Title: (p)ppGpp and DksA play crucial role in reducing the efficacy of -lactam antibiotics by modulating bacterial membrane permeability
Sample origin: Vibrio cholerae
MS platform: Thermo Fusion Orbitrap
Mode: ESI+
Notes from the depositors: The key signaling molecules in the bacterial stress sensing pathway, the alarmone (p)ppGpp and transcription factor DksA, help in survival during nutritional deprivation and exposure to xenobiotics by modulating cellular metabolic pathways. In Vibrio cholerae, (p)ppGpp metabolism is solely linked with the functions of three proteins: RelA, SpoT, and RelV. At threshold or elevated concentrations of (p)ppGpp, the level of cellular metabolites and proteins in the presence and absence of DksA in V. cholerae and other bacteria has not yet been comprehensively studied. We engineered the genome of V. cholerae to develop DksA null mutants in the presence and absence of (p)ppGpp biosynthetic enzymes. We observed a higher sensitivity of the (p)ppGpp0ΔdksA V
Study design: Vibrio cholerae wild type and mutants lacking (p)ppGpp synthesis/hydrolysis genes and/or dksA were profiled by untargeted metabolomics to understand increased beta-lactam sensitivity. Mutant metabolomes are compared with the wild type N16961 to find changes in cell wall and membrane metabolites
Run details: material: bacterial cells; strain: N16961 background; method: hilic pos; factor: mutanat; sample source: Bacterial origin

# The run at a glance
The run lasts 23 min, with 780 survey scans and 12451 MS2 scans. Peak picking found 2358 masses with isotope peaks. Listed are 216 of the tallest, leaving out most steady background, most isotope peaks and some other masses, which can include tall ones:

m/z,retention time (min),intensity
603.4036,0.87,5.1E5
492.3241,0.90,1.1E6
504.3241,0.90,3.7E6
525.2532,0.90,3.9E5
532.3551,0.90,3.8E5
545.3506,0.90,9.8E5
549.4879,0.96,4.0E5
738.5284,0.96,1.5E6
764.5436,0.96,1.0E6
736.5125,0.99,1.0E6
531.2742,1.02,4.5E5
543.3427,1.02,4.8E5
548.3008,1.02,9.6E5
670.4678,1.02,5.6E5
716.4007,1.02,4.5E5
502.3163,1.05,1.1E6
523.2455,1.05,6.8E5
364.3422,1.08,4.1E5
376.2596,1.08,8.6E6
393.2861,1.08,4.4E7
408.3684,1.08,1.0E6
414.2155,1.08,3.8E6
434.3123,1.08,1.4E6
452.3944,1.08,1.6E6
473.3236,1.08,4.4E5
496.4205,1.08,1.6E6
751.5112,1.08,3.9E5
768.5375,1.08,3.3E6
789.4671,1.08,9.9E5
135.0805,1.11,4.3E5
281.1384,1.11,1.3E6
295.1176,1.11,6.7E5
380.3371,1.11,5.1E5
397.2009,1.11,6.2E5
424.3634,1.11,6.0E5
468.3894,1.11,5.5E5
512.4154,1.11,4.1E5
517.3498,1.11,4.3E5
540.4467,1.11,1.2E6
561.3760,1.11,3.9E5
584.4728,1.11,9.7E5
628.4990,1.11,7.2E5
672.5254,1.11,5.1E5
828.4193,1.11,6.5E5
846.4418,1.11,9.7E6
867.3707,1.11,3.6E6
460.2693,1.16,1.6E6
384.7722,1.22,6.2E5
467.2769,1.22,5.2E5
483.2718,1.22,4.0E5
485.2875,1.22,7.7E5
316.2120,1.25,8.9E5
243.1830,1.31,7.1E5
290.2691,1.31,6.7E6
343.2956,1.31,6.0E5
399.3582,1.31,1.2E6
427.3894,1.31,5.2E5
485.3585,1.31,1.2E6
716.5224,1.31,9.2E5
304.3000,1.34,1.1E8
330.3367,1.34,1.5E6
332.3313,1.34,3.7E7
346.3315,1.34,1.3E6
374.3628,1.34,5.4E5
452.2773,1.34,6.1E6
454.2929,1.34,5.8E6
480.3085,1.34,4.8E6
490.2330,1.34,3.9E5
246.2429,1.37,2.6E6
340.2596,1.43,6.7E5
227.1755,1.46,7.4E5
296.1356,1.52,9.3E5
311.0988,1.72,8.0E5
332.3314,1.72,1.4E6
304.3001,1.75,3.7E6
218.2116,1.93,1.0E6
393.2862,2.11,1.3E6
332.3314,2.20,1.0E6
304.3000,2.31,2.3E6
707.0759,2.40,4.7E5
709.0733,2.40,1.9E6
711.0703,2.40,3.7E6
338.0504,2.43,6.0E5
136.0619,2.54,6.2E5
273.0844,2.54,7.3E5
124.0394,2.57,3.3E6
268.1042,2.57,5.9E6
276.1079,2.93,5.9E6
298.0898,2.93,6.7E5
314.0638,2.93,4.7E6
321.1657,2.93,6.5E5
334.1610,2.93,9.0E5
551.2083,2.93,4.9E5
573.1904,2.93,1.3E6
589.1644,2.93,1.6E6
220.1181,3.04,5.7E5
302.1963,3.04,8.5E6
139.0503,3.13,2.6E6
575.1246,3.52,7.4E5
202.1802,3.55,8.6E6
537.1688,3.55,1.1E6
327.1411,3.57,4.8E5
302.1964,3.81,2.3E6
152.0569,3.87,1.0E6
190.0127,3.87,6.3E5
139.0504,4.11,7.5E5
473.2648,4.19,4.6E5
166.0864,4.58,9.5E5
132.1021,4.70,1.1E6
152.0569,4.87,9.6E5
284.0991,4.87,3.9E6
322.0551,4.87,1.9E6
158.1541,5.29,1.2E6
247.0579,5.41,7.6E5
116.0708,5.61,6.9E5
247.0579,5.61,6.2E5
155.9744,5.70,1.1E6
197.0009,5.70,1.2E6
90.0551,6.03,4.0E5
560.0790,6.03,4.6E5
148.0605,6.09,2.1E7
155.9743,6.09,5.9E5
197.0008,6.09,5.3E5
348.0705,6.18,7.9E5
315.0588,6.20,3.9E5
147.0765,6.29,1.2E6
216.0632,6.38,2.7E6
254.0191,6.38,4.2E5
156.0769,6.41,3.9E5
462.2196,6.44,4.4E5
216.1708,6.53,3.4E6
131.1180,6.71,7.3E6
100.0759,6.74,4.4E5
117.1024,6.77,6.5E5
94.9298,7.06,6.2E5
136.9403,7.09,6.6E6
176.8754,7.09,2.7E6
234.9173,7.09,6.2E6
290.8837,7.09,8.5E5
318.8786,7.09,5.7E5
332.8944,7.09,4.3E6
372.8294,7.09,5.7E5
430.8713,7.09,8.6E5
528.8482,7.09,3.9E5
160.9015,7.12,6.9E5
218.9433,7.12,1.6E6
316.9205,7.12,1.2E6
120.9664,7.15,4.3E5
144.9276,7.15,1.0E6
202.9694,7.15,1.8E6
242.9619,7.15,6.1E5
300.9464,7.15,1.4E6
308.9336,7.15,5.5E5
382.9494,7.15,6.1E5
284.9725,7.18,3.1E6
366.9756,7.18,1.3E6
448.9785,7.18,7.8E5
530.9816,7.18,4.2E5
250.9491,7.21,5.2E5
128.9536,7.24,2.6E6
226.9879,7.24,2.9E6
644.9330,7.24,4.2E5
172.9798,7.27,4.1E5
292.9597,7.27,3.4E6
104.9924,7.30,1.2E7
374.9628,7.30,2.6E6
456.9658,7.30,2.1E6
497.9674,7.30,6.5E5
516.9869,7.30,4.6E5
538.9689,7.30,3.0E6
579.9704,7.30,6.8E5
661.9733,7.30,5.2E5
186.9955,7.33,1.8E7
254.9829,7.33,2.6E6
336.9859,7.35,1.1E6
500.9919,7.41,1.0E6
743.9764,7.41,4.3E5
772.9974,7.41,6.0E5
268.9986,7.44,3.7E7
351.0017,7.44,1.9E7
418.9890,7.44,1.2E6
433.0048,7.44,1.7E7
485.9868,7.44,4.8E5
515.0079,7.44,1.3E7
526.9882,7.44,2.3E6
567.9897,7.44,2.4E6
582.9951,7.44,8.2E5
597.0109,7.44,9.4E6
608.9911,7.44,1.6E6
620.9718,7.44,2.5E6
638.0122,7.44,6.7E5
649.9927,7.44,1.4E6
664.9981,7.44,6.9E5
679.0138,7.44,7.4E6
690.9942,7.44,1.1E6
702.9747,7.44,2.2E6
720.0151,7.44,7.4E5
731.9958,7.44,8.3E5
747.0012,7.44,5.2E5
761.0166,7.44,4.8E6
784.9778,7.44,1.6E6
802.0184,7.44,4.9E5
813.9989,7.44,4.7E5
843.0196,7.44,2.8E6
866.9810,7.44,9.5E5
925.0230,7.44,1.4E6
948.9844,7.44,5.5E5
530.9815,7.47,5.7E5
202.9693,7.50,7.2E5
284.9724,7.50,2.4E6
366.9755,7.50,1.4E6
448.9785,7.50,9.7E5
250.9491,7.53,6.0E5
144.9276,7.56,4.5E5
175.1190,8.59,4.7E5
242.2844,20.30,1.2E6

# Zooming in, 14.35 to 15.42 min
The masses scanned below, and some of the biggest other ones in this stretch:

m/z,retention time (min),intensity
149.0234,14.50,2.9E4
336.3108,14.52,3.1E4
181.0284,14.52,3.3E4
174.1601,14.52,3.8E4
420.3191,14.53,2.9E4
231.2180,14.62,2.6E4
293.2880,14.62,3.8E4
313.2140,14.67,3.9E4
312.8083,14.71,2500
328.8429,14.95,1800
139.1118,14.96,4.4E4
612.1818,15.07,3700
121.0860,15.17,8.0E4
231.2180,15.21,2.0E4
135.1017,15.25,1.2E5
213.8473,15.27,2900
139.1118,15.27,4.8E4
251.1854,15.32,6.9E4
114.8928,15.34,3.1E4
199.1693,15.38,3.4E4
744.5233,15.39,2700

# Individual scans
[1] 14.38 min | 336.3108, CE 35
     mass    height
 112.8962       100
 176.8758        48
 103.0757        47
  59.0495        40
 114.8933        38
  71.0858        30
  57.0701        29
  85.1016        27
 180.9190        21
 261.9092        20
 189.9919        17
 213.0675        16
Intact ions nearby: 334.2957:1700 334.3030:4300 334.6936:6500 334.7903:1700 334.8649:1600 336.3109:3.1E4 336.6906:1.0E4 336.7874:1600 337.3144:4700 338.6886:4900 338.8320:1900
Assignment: Ion formula probably C18H42NO4+. Much of the strong signal is not assigned to this ion.

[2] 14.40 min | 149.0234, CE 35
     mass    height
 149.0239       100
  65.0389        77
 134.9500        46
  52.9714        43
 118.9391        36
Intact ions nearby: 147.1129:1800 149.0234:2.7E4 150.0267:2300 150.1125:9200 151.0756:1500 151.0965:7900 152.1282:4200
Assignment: Composition C8H5O3+; not identified further. May be an in-source fragment.

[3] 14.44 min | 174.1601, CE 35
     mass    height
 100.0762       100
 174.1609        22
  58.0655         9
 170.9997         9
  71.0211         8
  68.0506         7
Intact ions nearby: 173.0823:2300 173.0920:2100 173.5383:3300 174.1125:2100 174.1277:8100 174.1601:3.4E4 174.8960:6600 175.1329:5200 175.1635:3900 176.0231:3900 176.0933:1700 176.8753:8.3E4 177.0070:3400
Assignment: C8H20N3O+; most likely C8H19N3O as [M+H]+. No structure assigned. (p = 0.78). Class: Carboxylic acids and derivatives.
Chance of each structure for C8H19N3O [M+H]+:
  N-[3-(3-aminopropylamino)propyl]acetamide, CC(=O)NCCCNCCCN 0.44
  4-(3-aminopropylamino)-N-methylbutanamide, CNC(=O)CCCNCCCN 0.05
  N-[2-[2-aminoethyl(methyl)amino]ethyl]-N-methylacetamide, CC(=O)N(C)CCN(C)CCN 0.03
  none of these 0.48
Fragment ions:
  174.1609 = precursor
  100.0762 = C5H10NO+ (C3H10N2 lost)
  68.0506 = C4H6N+
  58.0655 = C3H8N+

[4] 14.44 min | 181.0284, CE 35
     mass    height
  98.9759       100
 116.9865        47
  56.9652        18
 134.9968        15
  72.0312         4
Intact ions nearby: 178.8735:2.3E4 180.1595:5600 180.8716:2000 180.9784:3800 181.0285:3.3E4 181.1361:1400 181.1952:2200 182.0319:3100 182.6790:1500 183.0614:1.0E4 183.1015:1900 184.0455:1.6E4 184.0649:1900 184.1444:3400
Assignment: Reads as inorganic or metal-containing ion. (p = 0.80)

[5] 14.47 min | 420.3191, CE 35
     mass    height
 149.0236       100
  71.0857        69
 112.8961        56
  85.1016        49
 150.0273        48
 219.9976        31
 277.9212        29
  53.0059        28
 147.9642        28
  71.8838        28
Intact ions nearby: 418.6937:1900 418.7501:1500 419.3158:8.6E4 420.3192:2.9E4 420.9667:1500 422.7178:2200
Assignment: Ion formula probably C26H43O4+. What was isolated is the M+1 isotope of that ion.

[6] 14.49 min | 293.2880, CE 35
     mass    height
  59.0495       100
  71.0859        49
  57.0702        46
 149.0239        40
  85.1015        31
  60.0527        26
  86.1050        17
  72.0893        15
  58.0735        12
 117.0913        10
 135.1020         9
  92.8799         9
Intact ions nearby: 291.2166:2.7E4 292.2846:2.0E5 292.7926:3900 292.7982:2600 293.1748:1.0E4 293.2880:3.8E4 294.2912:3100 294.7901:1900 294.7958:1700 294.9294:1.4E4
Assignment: C16H38NO3+; most likely C16H34O3 as [M+NH4]+. No structure assigned. What was isolated is the M+1 isotope of that ion. (p = 0.89)

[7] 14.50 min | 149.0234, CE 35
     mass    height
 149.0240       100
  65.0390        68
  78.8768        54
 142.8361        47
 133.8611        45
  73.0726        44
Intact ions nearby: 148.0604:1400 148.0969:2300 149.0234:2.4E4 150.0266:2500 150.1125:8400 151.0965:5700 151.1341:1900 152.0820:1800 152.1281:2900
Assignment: Composition C8H5O3+; not identified further. May be an in-source fragment. Much of the strong signal is not assigned to this ion.

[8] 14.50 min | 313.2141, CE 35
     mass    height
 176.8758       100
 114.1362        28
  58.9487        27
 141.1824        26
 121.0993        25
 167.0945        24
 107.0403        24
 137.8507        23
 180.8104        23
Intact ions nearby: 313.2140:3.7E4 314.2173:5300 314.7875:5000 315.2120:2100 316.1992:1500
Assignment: Composition C16H34KO3+; not identified further. This ion alone may not settle the call. Much of the strong signal is not assigned to this ion.

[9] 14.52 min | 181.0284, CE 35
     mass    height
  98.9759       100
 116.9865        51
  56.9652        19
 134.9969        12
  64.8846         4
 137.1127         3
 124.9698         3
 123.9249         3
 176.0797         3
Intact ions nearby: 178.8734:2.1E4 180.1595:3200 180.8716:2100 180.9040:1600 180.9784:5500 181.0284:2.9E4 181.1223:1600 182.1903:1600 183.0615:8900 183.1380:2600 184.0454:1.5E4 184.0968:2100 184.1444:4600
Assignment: Reads as inorganic or metal-containing ion. (p = 0.80)

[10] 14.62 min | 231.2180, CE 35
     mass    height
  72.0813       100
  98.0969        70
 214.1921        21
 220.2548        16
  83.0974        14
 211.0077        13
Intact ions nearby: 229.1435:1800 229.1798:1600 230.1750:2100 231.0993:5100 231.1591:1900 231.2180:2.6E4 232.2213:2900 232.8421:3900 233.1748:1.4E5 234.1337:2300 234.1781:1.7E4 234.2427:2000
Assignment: C11H27N4O+; most likely C11H26N4O as [M+H]+. No structure assigned. (p = 0.84).
Fragment ions:
  214.1921 = C11H24N3O+ (NH3 lost)
  98.0969 = C6H12N+
  72.0813 = C4H10N+

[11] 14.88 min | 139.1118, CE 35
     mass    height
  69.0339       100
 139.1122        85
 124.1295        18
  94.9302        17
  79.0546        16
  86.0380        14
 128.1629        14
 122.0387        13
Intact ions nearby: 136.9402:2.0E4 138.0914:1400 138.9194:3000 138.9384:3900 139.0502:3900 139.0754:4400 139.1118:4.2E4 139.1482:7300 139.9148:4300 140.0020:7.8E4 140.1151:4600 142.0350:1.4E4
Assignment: Tentatively Isophorone, CC1=CC(=O)CC(C)(C)C1 (C9H14O, [M+H]+). (p = 0.61).
Chance of each structure for C9H14O [M+H]+:
  Isophorone, CC1=CC(=O)CC(C)(C)C1 0.61
  Nona-2,5-dien-4-one, CC=CC(=O)C=CCCC 0.05
  1-but-1-en-3-ynoxypentane, C#CC=COCCCCC 0.03
  none of these 0.31
Fragment ions:
  139.1122 = precursor
  79.0546 = C6H7+ (C3H8O lost)
  69.0339 = C4H5O+ (C5H10 lost)

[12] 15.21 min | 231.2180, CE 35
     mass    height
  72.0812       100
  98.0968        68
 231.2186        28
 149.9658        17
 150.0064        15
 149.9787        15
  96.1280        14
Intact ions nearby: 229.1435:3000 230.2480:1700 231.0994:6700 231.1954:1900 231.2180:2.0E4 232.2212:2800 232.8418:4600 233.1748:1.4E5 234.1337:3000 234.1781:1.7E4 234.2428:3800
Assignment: Formula candidates: C11H27N4O+, score 0.27.

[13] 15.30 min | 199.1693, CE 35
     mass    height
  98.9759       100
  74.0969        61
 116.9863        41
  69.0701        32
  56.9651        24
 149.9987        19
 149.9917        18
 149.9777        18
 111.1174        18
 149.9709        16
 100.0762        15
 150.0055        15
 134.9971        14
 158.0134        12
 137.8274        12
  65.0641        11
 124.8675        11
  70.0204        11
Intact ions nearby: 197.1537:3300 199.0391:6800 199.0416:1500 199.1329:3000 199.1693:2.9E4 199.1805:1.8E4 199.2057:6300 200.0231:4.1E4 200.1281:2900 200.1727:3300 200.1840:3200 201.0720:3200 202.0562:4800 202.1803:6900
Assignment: Ion formula probably C12H23O2+. Much of the strong signal is not assigned to this ion. The spectrum may be mixed.

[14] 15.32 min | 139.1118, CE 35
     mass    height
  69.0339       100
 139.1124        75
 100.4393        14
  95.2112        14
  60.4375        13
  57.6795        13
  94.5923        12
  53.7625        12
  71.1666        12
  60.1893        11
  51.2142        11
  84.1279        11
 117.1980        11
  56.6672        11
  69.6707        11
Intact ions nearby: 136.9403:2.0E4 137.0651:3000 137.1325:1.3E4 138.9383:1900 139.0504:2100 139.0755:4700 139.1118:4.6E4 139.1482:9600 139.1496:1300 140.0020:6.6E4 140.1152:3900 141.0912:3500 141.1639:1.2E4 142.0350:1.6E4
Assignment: Composition C9H15O+; not identified further. This scan alone may not settle the call.

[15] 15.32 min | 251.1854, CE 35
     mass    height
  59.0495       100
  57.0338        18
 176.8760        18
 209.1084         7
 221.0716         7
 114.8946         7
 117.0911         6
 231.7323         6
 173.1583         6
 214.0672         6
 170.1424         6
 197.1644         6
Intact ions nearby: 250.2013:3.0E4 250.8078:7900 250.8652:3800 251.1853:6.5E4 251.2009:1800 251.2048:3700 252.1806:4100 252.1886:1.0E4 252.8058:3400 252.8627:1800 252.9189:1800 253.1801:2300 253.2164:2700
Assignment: Tentatively Tetrapropylene glycol, CC(O)COC(C)COC(C)COC(C)CO (C12H26O5, [M+H]+). This scan alone may not settle the call. (p = 0.59).
Chance of each structure for C12H26O5 [M+H]+:
  Tetrapropylene glycol, CC(O)COC(C)COC(C)COC(C)CO 0.59
  CC(O)COC(C)COCC(C)OCC(C)O 0.04
  none of these 0.37
Fragment ions:
  117.0911 = C6H13O2+
  59.0495 = C3H7O+
  57.0338 = C3H5O+

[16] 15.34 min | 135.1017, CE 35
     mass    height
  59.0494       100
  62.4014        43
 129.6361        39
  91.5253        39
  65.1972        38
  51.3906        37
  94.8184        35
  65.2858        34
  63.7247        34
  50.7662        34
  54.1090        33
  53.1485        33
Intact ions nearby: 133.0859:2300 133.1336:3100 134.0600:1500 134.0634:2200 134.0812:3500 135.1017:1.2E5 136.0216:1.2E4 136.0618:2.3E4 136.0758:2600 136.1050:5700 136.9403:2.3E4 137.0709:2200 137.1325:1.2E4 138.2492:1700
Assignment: Composition C6H15O3+; not identified further. This scan alone may not settle the call. Much of the strong signal is not assigned to this ion.

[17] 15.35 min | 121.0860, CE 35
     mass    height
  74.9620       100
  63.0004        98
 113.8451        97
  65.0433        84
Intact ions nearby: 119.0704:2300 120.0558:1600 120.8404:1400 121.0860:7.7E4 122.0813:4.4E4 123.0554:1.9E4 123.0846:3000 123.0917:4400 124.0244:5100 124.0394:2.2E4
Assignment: Ion formula probably C5H13O3+. Much of the strong signal is not assigned to this ion.

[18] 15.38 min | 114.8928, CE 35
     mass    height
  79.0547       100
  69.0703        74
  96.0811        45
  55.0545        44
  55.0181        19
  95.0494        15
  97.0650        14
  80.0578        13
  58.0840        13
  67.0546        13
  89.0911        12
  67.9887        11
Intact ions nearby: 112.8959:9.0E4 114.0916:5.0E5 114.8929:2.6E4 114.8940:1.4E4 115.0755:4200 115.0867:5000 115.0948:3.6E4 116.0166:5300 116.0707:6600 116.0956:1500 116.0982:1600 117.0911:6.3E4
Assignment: No annotation. The spectrum may be mixed.

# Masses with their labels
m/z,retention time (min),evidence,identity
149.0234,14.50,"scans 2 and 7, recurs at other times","probably C8H5O3+ (perhaps background, or a peak's tail)"
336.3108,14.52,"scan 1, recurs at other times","tentatively C18H42NO4+ (the spectrum may be mixed) (perhaps background, or a peak's tail)"
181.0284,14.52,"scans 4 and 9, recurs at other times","probably an inorganic or metal-containing ion (perhaps background, or a peak's tail)"
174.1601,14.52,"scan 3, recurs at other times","probably C8H19N3O [M+H]+ (perhaps background, or a peak's tail)"
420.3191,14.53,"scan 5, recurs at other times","perhaps an isotope peak of C26H43O4+ (perhaps background, or a peak's tail)"
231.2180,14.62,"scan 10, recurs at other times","probably C11H26N4O [M+H]+ (perhaps background, or a peak's tail)"
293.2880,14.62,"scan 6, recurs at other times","perhaps an isotope peak of C16H38NO3+ (perhaps background, or a peak's tail)"
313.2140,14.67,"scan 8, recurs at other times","probably C16H34KO3+ (the spectrum may be mixed) (perhaps background, or a peak's tail)"
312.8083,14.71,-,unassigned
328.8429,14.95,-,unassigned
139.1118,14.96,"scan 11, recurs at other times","tentatively Isophorone, C9H14O [M+H]+ (perhaps background, or a peak's tail)"
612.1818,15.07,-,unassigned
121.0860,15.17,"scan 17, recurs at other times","tentatively C5H13O3+ (the spectrum may be mixed) (perhaps background, or a peak's tail)"
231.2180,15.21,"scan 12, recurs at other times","unassigned (perhaps background, or a peak's tail)"
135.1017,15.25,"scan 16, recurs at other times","probably C6H15O3+ (the spectrum may be mixed) (perhaps background, or a peak's tail)"
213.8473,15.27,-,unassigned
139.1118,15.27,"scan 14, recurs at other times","probably C9H15O+ (perhaps background, or a peak's tail)"
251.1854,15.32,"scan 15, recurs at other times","tentatively Tetrapropylene glycol, C12H26O5 [M+H]+, usually a lab contaminant (perhaps background, or a peak's tail)"
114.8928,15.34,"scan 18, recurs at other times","unassigned (perhaps background, or a peak's tail)"
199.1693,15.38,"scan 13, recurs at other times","tentatively C12H23O2+ (the spectrum may be mixed) (perhaps background, or a peak's tail)"
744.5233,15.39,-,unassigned